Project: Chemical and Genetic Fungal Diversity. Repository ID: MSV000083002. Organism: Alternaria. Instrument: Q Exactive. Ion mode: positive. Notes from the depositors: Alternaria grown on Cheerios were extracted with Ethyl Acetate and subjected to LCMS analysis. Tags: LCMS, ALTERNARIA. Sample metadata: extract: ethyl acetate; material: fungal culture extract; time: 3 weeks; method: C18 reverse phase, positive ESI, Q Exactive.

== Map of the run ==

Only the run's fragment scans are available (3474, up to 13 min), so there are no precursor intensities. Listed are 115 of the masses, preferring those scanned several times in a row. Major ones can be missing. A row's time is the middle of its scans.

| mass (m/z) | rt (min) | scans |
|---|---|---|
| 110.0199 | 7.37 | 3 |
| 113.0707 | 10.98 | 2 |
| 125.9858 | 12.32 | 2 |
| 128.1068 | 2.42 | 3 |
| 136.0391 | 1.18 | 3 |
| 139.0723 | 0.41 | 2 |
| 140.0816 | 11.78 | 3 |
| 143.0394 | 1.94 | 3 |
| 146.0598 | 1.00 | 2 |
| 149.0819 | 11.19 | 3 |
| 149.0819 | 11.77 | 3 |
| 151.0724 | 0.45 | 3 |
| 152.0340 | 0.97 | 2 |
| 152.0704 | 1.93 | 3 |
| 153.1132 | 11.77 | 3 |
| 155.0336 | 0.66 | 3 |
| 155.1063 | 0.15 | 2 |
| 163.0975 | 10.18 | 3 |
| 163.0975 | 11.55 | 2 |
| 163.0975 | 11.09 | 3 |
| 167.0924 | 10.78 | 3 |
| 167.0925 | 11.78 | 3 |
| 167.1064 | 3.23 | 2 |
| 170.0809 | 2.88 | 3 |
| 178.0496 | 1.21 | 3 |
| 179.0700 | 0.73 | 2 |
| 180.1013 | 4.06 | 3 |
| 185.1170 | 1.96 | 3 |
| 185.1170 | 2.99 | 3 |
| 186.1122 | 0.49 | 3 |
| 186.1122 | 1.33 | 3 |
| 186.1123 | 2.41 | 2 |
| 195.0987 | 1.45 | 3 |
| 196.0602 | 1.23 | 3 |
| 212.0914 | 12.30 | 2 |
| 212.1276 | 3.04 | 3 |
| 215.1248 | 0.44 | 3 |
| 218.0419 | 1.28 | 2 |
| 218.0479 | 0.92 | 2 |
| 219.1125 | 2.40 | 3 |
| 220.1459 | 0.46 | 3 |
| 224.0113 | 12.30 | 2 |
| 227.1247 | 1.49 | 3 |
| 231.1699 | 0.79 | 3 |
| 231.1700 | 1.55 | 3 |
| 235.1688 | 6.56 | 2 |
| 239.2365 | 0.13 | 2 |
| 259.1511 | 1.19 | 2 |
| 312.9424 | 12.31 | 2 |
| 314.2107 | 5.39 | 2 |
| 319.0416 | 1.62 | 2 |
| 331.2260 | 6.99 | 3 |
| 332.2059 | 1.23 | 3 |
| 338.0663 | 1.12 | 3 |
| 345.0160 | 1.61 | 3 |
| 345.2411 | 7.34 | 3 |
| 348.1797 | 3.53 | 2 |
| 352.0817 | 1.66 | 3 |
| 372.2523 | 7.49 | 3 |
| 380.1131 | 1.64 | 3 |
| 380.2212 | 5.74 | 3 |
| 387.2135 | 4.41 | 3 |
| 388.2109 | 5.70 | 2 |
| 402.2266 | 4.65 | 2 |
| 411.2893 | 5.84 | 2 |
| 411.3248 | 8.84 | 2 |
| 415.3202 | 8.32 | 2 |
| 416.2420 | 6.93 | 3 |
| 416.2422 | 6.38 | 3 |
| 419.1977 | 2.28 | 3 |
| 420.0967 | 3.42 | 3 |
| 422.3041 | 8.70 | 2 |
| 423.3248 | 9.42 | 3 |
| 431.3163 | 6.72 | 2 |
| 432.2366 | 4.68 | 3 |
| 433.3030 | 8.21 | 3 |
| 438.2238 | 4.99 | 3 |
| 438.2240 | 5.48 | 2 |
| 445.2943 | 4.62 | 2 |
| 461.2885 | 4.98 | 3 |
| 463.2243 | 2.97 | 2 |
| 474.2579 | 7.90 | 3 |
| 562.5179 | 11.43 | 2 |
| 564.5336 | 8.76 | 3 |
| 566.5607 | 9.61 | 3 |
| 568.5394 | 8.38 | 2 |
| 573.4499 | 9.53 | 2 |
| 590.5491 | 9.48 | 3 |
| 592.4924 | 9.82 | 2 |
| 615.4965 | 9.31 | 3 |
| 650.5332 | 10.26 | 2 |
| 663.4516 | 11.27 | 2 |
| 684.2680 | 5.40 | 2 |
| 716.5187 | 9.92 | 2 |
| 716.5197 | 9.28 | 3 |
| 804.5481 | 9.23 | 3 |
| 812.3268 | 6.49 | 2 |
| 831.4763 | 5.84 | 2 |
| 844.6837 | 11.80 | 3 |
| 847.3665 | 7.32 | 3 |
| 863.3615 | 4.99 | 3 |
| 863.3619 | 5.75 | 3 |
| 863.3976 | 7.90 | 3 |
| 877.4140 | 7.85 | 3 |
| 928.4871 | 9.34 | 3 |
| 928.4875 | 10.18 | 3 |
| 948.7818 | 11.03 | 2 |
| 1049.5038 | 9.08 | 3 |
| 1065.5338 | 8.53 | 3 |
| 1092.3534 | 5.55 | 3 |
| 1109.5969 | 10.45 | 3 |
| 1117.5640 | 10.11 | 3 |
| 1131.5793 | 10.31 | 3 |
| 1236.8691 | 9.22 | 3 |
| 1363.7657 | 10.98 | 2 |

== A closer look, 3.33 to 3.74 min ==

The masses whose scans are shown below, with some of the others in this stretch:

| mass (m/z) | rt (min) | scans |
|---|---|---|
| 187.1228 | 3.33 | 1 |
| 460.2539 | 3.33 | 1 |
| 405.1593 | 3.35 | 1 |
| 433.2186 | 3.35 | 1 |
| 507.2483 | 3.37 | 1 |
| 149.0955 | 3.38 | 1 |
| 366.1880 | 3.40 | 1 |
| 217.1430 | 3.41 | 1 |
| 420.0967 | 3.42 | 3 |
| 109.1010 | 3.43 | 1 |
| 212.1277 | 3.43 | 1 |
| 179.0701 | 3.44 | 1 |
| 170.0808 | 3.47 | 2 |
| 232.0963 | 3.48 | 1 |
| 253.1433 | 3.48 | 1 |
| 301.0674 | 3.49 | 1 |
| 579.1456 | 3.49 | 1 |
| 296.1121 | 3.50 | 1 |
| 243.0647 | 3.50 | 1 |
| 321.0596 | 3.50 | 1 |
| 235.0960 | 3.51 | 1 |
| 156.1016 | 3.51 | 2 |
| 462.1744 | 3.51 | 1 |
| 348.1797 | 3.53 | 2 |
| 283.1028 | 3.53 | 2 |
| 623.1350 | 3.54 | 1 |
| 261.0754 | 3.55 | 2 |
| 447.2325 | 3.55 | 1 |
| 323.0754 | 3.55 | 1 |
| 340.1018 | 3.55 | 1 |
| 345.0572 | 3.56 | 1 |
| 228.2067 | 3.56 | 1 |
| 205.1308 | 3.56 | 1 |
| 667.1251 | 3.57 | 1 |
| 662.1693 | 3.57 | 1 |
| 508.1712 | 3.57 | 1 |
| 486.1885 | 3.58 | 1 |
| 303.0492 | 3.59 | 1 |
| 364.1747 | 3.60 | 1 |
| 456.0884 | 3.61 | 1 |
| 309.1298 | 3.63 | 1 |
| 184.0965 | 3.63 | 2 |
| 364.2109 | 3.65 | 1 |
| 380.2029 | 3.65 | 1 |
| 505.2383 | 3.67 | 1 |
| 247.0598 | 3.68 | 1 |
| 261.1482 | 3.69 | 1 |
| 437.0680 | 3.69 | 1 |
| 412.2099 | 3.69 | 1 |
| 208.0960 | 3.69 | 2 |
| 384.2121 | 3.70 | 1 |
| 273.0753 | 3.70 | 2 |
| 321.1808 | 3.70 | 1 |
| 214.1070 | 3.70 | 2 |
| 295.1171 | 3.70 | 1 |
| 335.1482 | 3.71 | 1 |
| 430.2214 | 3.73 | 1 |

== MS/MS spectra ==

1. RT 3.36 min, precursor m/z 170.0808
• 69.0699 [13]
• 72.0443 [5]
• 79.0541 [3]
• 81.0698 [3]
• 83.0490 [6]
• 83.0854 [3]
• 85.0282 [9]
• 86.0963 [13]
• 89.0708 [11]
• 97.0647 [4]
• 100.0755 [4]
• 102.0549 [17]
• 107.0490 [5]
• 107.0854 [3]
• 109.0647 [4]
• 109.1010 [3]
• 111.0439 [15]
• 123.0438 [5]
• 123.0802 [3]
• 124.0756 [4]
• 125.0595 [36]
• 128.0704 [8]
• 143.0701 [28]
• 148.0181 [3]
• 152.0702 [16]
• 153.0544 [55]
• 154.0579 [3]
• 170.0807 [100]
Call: The ion is C8H12NO3+. Estimated probability 0.97.
Annotated peaks:
170.0807 = C8H12NO3+ (precursor)
153.0544 = C8H9O3+ (NH3 lost)
152.0702 = C8H10NO2+ (H2O lost)
143.0701 = C7H11O3+ (HCN lost)
128.0704 = C6H10NO2+ (C2H2O lost)
125.0595 = C7H9O2+ (CH3NO lost)
124.0756 = C7H10NO+ (CH2O2 lost)
123.0438 = C7H7O2+ (CH5NO lost)
111.0439 = C6H7O2+ (C2H5NO lost)
109.0647 = C7H9O+ (CH3NO2 lost)
107.0490 = C7H7O+ (CH5NO2 lost)
102.0549 = C4H8NO2+ (C4H4O lost)
100.0755 = C5H10NO+ (C3H2O2 lost)
97.0647 = C6H9O+ (C2H3NO2 lost)
86.0963 = C5H12N+ (C3O3 lost)
85.0282 = C4H5O2+ (C4H7NO lost)
83.0854 = C6H11+ (C2HNO3 lost)
83.0490 = C5H7O+ (C3H5NO2 lost)
81.0698 = C6H9+ (C2H3NO3 lost)
79.0541 = C6H7+ (C2H5NO3 lost)
72.0443 = C3H6NO+ (C5H6O2 lost)
69.0699 = C5H9+

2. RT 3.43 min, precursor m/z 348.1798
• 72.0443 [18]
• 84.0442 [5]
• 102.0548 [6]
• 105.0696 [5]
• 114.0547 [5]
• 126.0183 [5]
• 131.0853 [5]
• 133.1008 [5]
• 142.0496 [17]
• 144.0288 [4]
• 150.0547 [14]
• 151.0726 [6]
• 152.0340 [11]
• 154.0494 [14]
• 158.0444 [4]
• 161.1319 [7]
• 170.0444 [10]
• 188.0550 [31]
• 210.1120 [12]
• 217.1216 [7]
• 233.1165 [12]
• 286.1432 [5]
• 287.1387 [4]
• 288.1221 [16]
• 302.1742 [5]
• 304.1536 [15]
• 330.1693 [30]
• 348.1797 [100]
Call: The ion is C19H26NO5+. Estimated probability 1.00.
Annotated peaks:
348.1797 = C19H26NO5+ (precursor)
330.1693 = C19H24NO4+ (H2O lost)
304.1536 = C17H22NO4+ (C2H4O lost)
302.1742 = C18H24NO3+ (CH2O2 lost)
288.1221 = C16H18NO4+ (C3H8O lost)
286.1432 = C17H20NO3+ (C2H6O2 lost)
233.1165 = C14H17O3+
217.1216 = C14H17O2+
210.1120 = C11H16NO3+
188.0550 = C7H10NO5+
170.0444 = C7H8NO4+
161.1319 = C12H17+
158.0444 = C6H8NO4+
154.0494 = C7H8NO3+
152.0340 = C7H6NO3+
150.0547 = C8H8NO2+
144.0288 = C5H6NO4+
142.0496 = C6H8NO3+
133.1008 = C10H13+
131.0853 = C10H11+
126.0183 = C5H4NO3+
114.0547 = C5H8NO2+
105.0696 = C8H9+
102.0548 = C4H8NO2+
84.0442 = C4H6NO+
72.0443 = C3H6NO+

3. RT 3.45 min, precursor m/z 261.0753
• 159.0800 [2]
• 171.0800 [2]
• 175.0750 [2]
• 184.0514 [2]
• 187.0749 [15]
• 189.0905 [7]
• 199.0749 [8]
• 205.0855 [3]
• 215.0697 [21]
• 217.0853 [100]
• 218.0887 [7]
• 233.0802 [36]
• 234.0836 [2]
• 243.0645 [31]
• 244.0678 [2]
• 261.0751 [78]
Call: The ion is C14H13O5+. Estimated probability 1.00.
Annotated peaks:
261.0751 = C14H13O5+ (precursor)
243.0645 = C14H11O4+ (H2O lost)
233.0802 = C13H13O4+ (CO lost)
217.0853 = C13H13O3+ (CO2 lost)
215.0697 = C13H11O3+ (CH2O2 lost)
199.0749 = C13H11O2+ (CH2O3 lost)
189.0905 = C12H13O2+ (C2O3 lost)
187.0749 = C12H11O2+ (C2H2O3 lost)

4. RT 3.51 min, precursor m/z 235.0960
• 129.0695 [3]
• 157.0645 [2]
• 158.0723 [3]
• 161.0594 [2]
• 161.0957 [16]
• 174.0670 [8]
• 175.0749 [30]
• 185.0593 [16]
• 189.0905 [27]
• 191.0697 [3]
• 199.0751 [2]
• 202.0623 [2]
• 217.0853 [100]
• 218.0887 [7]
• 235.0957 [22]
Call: The ion is C13H15O4+. Estimated probability 1.00.
Annotated peaks:
235.0957 = C13H15O4+ (precursor)
217.0853 = C13H13O3+ (H2O lost)
189.0905 = C12H13O2+ (CH2O2 lost)
185.0593 = C12H9O2+
175.0749 = C11H11O2+ (C2H4O2 lost)
161.0957 = C11H13O+ (C2H2O3 lost)

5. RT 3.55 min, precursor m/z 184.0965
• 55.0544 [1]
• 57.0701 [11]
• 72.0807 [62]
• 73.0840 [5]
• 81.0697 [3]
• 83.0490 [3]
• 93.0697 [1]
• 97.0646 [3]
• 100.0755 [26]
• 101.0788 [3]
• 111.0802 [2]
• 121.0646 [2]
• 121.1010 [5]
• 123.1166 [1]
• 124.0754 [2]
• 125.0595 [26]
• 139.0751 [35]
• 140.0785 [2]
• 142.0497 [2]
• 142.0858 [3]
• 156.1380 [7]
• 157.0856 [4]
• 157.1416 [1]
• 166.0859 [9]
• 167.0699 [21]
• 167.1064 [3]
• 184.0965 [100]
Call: The ion is C9H14NO3+. Estimated probability 1.00.
Annotated peaks:
184.0965 = C9H14NO3+ (precursor)
167.0699 = C9H11O3+ (NH3 lost)
166.0859 = C9H12NO2+ (H2O lost)
157.0856 = C8H13O3+ (HCN lost)
142.0858 = C7H12NO2+ (C2H2O lost)
139.0751 = C8H11O2+ (CH3NO lost)
125.0595 = C7H9O2+ (C2H5NO lost)
100.0755 = C5H10NO+ (C4H4O2 lost)
97.0646 = C6H9O+ (C3H5NO2 lost)
83.0490 = C5H7O+
81.0697 = C6H9+
72.0807 = C4H10N+
57.0701 = C4H9+

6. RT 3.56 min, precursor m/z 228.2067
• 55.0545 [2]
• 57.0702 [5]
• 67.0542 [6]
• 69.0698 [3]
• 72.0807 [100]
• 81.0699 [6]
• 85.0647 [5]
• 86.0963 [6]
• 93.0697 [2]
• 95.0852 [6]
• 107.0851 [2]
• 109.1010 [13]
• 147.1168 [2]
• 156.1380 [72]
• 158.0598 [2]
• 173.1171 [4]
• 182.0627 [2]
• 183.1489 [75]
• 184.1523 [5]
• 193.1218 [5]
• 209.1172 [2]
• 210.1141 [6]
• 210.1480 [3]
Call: The ion is C12H26N3O+. Estimated probability 0.96.
Annotated peaks:
183.1489 = C10H19N2O+ (C2H7N lost)
156.1380 = C9H18NO+ (C3H8N2 lost)
109.1010 = C8H13+
95.0852 = C7H11+
86.0963 = C5H12N+
85.0647 = C5H9O+
81.0699 = C6H9+
72.0807 = C4H10N+
67.0542 = C5H7+
57.0702 = C4H9+

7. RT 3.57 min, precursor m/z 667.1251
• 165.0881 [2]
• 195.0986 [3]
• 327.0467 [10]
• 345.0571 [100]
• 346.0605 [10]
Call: C30H28NaO16+; most likely C15H14O8 as [2M+Na]+. No structure assigned. Another ion of the same compound would help confirm this. Estimated probability 0.92.
Annotated peaks:
345.0571 = C15H14NaO8+
327.0467 = C15H12NaO7+

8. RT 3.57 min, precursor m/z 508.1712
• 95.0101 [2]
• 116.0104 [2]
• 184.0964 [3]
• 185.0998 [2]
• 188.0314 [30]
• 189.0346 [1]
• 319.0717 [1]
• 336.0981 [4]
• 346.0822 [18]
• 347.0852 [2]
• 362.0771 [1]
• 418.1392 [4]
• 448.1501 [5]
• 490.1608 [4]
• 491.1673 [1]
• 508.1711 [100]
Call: Mass differences fit H2O to 490.1608, C2H4O2 to 448.1501. Candidate ion formulas, none certain: C21H31N3NaO8S+ 0.40.

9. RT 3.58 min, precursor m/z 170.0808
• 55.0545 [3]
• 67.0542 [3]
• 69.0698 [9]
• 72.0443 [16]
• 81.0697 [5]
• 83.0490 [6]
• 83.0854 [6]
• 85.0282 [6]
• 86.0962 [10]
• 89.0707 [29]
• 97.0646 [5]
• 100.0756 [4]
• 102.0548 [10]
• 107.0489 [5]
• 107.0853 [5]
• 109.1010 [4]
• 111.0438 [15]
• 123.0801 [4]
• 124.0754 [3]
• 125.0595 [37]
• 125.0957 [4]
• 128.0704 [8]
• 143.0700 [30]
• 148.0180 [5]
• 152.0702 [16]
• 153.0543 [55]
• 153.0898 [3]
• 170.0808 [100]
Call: The ion is C8H12NO3+. Estimated probability 0.97.
Annotated peaks:
170.0808 = C8H12NO3+ (precursor)
153.0543 = C8H9O3+ (NH3 lost)
152.0702 = C8H10NO2+ (H2O lost)
143.0700 = C7H11O3+ (HCN lost)
128.0704 = C6H10NO2+ (C2H2O lost)
125.0595 = C7H9O2+ (CH3NO lost)
124.0754 = C7H10NO+ (CH2O2 lost)
111.0438 = C6H7O2+ (C2H5NO lost)
107.0489 = C7H7O+ (CH5NO2 lost)
102.0548 = C4H8NO2+ (C4H4O lost)
100.0756 = C5H10NO+ (C3H2O2 lost)
97.0646 = C6H9O+ (C2H3NO2 lost)
86.0962 = C5H12N+ (C3O3 lost)
85.0282 = C4H5O2+ (C4H7NO lost)
83.0854 = C6H11+ (C2HNO3 lost)
83.0490 = C5H7O+ (C3H5NO2 lost)
81.0697 = C6H9+ (C2H3NO3 lost)
72.0443 = C3H6NO+ (C5H6O2 lost)
69.0698 = C5H9+
67.0542 = C5H7+
55.0545 = C4H7+

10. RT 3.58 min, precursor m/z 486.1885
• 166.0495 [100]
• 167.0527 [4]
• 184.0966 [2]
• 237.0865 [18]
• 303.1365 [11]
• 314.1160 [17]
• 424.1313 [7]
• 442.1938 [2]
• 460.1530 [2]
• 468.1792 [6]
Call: Best formula C22H24FN7O5 as [M+H]+; not identified further.
Annotated peaks:
468.1792 = C22H23FN7O4+ (H2O lost)
237.0865 = C11H13N2O4+
166.0495 = C8H8NO3+

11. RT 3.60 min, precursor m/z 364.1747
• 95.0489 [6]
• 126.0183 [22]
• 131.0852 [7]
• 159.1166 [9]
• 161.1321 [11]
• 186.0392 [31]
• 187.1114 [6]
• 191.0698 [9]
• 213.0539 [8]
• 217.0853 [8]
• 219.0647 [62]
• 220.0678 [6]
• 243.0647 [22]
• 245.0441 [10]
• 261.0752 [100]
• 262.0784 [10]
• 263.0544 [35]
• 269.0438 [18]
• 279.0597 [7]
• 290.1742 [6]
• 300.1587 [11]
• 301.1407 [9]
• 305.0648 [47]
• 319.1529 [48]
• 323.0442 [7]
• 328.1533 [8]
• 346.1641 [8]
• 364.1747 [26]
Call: C19H26NO6+; most likely C19H25NO6 as [M+H]+. No structure assigned. Estimated probability 0.85.
Annotated peaks:
364.1747 = C19H26NO6+ (precursor)
346.1641 = C19H24NO5+ (H2O lost)
328.1533 = C19H22NO4+ (2 H2O lost)
319.1529 = C18H23O5+ (CH3NO lost)
300.1587 = C18H22NO3+ (CH2O2 + H2O lost)
290.1742 = C17H24NO3+ (C2H2O3 lost)
263.0544 = C13H11O6+
261.0752 = C14H13O5+
219.0647 = C12H11O4+
217.0853 = C13H13O3+
191.0698 = C11H11O3+
187.1114 = C13H15O+
186.0392 = C7H8NO5+
161.1321 = C12H17+
159.1166 = C12H15+
131.0852 = C10H11+
126.0183 = C5H4NO3+
95.0489 = C6H7O+

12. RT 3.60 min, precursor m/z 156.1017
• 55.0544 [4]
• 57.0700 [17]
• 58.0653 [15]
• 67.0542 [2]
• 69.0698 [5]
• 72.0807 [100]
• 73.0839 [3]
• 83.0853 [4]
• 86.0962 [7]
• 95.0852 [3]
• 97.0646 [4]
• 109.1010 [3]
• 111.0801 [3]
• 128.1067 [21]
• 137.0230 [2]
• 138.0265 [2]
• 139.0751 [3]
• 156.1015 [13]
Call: The ion is C8H14NO2+. Estimated probability 1.00.
Annotated peaks:
156.1015 = C8H14NO2+ (precursor)
128.1067 = C7H14NO+ (CO lost)
97.0646 = C6H9O+ (C2H5NO lost)
86.0962 = C5H12N+ (C3H2O2 lost)
72.0807 = C4H10N+ (C4H4O2 lost)
69.0698 = C5H9+ (C3H5NO2 lost)
58.0653 = C3H8N+ (C5H6O2 lost)
57.0700 = C4H9+ (C4H5NO2 lost)
55.0544 = C4H7+

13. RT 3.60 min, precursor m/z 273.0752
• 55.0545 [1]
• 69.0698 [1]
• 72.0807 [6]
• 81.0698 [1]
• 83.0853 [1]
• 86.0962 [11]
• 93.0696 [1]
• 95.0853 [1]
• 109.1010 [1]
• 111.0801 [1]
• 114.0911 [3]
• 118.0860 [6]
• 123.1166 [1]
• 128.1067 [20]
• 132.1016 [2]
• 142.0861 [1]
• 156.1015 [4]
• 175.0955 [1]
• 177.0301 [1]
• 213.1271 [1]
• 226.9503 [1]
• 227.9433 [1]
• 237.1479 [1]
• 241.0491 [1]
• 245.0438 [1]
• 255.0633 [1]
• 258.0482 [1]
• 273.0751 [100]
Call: By mass alone: 156.1015 C8H14NO2+, 132.1016 C6H14NO2+, 128.1067 C7H14NO+, 118.0860 C5H12NO2+, 114.0911 C6H12NO+, 86.0962 C5H12N+, 83.0853 C6H11+, 72.0807 C4H10N+. Possible markers: 86.0962 (leucine or isoleucine immonium).

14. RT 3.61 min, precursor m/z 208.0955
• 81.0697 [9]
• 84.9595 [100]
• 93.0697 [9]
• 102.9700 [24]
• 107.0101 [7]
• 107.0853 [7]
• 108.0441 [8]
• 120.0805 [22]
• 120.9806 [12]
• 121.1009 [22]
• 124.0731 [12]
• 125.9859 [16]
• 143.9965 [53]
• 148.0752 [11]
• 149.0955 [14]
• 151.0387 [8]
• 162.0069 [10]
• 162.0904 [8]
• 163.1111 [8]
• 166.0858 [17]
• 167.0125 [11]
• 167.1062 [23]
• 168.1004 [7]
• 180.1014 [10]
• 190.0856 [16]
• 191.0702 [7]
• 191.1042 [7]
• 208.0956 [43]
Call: Mass differences fit H2O to 190.0856, C2H2O to 166.0858, C2H4O2 to 148.0752. By mass alone: 149.0955 C10H13O+, 121.1009 C9H13+, 120.0805 C8H10N+, 108.0441 C6H6NO+, 107.0853 C8H11+, 93.0697 C7H9+, 81.0697 C6H9+. Possible markers: 120.0805 (phenylalanine immonium).

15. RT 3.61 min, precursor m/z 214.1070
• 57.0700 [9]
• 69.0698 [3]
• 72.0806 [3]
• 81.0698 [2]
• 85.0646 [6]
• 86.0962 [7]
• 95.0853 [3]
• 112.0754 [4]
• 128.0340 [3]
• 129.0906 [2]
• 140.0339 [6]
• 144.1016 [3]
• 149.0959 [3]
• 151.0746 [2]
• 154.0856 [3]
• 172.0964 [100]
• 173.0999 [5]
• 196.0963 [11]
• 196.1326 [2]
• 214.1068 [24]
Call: C10H16NO4+; most likely C10H15NO4 as [M+H]+. No structure assigned. Estimated probability 0.70.
Annotated peaks:
214.1068 = C10H16NO4+ (precursor)
196.0963 = C10H14NO3+ (H2O lost)
172.0964 = C8H14NO3+ (C2H2O lost)
140.0339 = C6H6NO3+ (C4H10O lost)
112.0754 = C6H10NO+
86.0962 = C5H12N+
85.0646 = C5H9O+
57.0700 = C4H9+

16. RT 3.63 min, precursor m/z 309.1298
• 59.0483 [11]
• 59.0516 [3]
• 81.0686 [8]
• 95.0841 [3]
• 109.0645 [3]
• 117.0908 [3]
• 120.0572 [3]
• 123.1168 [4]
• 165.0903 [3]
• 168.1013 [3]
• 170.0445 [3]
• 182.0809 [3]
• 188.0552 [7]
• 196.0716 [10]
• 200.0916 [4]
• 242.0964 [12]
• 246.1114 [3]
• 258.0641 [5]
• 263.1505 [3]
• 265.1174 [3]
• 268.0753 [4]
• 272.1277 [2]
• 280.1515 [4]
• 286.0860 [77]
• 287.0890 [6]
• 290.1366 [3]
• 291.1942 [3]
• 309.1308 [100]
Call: Ion formula probably C14H22NaO6+. This spectrum alone may not be enough to confirm it.

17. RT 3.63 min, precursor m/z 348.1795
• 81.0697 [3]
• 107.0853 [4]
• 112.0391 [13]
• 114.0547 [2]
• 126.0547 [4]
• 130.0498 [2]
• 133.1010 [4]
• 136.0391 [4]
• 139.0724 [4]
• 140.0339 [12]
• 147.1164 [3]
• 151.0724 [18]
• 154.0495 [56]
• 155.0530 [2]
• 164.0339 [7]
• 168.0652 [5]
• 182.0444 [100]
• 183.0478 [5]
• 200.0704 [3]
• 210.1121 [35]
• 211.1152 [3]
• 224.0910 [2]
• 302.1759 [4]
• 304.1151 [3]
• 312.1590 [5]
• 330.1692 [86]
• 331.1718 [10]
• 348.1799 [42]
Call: C19H26NO5+; most likely C19H25NO5 as [M+H]+. No structure assigned. Estimated probability 0.96.
Annotated peaks:
348.1799 = C19H26NO5+ (precursor)
330.1692 = C19H24NO4+ (H2O lost)
312.1590 = C19H22NO3+ (2 H2O lost)
210.1121 = C11H16NO3+
182.0444 = C8H8NO4+
168.0652 = C8H10NO3+
164.0339 = C8H6NO3+
154.0495 = C7H8NO3+
140.0339 = C6H6NO3+
136.0391 = C7H6NO2+
133.1010 = C10H13+
112.0391 = C5H6NO2+

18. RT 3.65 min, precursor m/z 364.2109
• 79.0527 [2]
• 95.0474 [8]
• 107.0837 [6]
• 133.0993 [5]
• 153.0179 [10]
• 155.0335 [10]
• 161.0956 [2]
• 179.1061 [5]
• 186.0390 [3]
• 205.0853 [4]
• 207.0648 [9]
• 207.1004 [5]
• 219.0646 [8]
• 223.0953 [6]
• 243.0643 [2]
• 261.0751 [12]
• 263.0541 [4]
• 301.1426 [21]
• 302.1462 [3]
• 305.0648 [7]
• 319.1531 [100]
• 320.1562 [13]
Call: C20H30NO5+; most likely C20H26O5 as [M+NH4]+. No structure assigned. Estimated probability 0.79.
Annotated peaks:
319.1531 = C18H23O5+ (C2H7N lost)
301.1426 = C18H21O4+
223.0953 = C12H15O4+
219.0646 = C12H11O4+
207.1004 = C12H15O3+
207.0648 = C11H11O4+
205.0853 = C12H13O3+
179.1061 = C11H15O2+
155.0335 = C7H7O4+
153.0179 = C7H5O4+

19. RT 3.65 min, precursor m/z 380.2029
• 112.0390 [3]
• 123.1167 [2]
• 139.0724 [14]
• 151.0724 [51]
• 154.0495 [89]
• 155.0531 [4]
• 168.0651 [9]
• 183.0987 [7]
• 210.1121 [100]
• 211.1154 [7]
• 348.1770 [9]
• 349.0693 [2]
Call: By mass alone: 168.0651 C8H10NO3+, 154.0495 C7H8NO3+.

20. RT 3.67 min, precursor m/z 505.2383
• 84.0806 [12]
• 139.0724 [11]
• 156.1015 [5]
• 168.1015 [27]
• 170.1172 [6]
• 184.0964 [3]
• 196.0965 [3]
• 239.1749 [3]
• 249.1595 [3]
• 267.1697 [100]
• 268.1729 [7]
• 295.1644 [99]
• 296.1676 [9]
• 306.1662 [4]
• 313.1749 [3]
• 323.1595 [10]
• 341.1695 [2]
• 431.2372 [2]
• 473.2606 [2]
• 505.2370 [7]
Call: By mass alone: 170.1172 C9H16NO2+, 84.0806 C5H10N+.

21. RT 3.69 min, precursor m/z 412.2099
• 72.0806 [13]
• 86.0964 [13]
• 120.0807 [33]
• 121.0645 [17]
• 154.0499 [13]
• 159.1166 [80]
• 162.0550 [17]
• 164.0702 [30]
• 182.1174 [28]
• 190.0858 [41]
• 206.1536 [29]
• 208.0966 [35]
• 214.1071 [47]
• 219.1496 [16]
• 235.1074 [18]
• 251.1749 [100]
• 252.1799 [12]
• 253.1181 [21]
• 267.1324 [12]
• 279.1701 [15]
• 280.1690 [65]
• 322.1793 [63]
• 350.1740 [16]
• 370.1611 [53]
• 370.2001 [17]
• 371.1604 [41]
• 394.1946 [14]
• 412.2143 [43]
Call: Ion formula probably C24H30NO5+. Another ion of the same compound would help confirm this. Estimated probability 0.61.
Annotated peaks:
412.2143 = C24H30NO5+ (precursor)
370.2001 = C22H28NO4+ (C2H2O lost)
350.1740 = C22H24NO3+ (C2H6O2 lost)
322.1793 = C21H24NO2+ (C3H6O3 lost)
280.1690 = C19H22NO+
214.1071 = C10H16NO4+
208.0966 = C11H14NO3+
206.1536 = C13H20NO+
190.0858 = C11H12NO2+
182.1174 = C10H16NO2+
164.0702 = C9H10NO2+
162.0550 = C9H8NO2+
159.1166 = C12H15+
154.0499 = C7H8NO3+
121.0645 = C8H9O+
120.0807 = C8H10N+
86.0964 = C5H12N+
72.0806 = C4H10N+

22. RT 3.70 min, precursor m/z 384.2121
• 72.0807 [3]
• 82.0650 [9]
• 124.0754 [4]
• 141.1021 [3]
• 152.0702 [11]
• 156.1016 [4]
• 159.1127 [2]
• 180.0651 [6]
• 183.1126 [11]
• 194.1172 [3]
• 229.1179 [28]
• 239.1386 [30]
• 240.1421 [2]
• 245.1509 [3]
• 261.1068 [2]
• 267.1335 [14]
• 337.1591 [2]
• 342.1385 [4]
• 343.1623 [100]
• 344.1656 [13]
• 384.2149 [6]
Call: The ion is C18H30N3O6+. A better scan would help confirm this. Much of the strong signal is not assigned to this ion.

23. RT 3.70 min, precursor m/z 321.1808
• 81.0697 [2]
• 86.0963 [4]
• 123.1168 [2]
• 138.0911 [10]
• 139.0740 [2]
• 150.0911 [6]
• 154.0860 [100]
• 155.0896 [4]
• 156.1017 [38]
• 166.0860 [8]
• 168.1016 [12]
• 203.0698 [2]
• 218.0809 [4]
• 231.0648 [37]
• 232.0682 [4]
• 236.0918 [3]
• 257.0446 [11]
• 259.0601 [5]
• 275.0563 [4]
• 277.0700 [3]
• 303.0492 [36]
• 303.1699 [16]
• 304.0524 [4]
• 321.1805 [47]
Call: Mass differences fit H2O to 303.1699. Candidate ion formulas, none certain: C17H25N2O4+ 0.53. The first would be C17H24N2O4 as [M+H]+. Assuming C17H25N2O4+: peaks explained: 303.1699 C17H23N2O3+, 168.1016 C9H14NO2+, 166.0860 C9H12NO2+, 156.1017 C8H14NO2+, 154.0860 C8H12NO2+, 150.0911 C9H12NO+, 138.0911 C8H12NO+, 86.0963 C5H12N+.

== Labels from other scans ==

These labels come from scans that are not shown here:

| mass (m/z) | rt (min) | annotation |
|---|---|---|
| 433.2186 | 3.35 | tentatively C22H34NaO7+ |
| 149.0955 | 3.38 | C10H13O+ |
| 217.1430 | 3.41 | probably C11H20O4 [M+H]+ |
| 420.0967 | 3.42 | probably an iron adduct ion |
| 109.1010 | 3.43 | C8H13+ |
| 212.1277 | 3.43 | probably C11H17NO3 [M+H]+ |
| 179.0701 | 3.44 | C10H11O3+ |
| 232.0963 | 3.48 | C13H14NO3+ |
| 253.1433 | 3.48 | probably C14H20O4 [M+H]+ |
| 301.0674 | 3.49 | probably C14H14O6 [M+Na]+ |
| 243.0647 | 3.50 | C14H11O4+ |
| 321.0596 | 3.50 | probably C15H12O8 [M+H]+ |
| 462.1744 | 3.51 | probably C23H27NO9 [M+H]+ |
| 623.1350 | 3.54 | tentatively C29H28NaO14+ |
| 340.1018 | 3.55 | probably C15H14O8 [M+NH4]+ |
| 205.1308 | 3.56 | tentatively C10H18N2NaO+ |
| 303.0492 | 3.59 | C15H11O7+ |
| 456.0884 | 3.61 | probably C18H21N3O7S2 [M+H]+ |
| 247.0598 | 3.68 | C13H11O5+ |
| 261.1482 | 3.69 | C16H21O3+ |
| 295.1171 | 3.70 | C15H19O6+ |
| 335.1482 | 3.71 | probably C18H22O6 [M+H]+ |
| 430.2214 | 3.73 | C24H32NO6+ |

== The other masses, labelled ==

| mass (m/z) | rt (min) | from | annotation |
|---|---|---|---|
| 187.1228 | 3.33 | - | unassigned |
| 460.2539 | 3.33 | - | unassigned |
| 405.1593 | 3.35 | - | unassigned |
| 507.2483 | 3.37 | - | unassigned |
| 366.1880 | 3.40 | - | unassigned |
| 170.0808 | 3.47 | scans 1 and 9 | C8H12NO3+ |
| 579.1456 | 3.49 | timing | probably [2M+Na]+ of the molecule that gives 301.0674 (C14H14O6) |
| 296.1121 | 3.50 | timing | probably [M+NH4]+ of the molecule that gives 301.0674 (C14H14O6) |
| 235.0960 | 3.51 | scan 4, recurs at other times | C13H15O4+ (perhaps background, or a peak's tail) |
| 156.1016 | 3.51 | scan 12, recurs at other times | C8H14NO2+ (perhaps background, or a peak's tail) |
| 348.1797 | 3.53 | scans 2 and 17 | probably C19H25NO5 [M+H]+ |
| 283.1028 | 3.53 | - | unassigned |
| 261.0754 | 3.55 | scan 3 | C14H13O5+ |
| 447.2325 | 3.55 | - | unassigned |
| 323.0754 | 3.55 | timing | probably [M+H]+ of the molecule that gives 340.1018 (C15H14O8) |
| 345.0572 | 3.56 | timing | probably [M+Na]+ of the molecule that gives 340.1018 (C15H14O8) |
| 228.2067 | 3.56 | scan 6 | C12H26N3O+ |
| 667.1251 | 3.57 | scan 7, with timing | probably [2M+Na]+ of the molecule that gives 340.1018 (C15H14O8) |
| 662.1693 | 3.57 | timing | probably [2M+NH4]+ of the molecule that gives 340.1018 (C15H14O8) |
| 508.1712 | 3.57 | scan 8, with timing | probably [M+Na]+ of the molecule that gives 486.1885 (C22H24FN7O5) |
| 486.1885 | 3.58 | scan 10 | probably C22H24FN7O5 [M+H]+ |
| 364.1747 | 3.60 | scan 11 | probably C19H25NO6 [M+H]+ |
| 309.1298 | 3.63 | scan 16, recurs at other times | tentatively C14H22NaO6+ (perhaps background, or a peak's tail) |
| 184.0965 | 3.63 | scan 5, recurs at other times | C9H14NO3+ (perhaps background, or a peak's tail) |
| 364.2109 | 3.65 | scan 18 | probably C20H26O5 [M+NH4]+ |
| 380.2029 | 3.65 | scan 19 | unassigned |
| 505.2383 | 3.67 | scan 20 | unassigned |
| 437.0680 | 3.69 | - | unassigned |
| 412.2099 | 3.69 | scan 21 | tentatively C24H30NO5+ |
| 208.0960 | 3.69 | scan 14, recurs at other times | unassigned (perhaps background, or a peak's tail) |
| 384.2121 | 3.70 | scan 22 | probably C18H30N3O6+ (the spectrum may be mixed) |
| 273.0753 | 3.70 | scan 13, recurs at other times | unassigned (perhaps background, or a peak's tail) |
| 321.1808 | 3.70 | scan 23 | unassigned |
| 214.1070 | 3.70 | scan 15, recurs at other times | probably C10H15NO4 [M+H]+ (perhaps background, or a peak's tail) |

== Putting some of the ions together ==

- At 3.49 min, 3 masses probably come from one molecule, C14H14O6: 301.0674 [M+Na]+, 296.1121 [M+NH4]+ and 579.1456 [2M+Na]+.
- At 3.55 min, 5 masses probably come from one molecule, C15H14O8: 340.1018 [M+NH4]+, 323.0754 [M+H]+, 345.0572 [M+Na]+, 667.1251 [2M+Na]+ and 662.1693 [2M+NH4]+.
- At 3.58 min, 2 masses probably come from one molecule, C22H24FN7O5: 486.1885 [M+H]+ and 508.1712 [M+Na]+.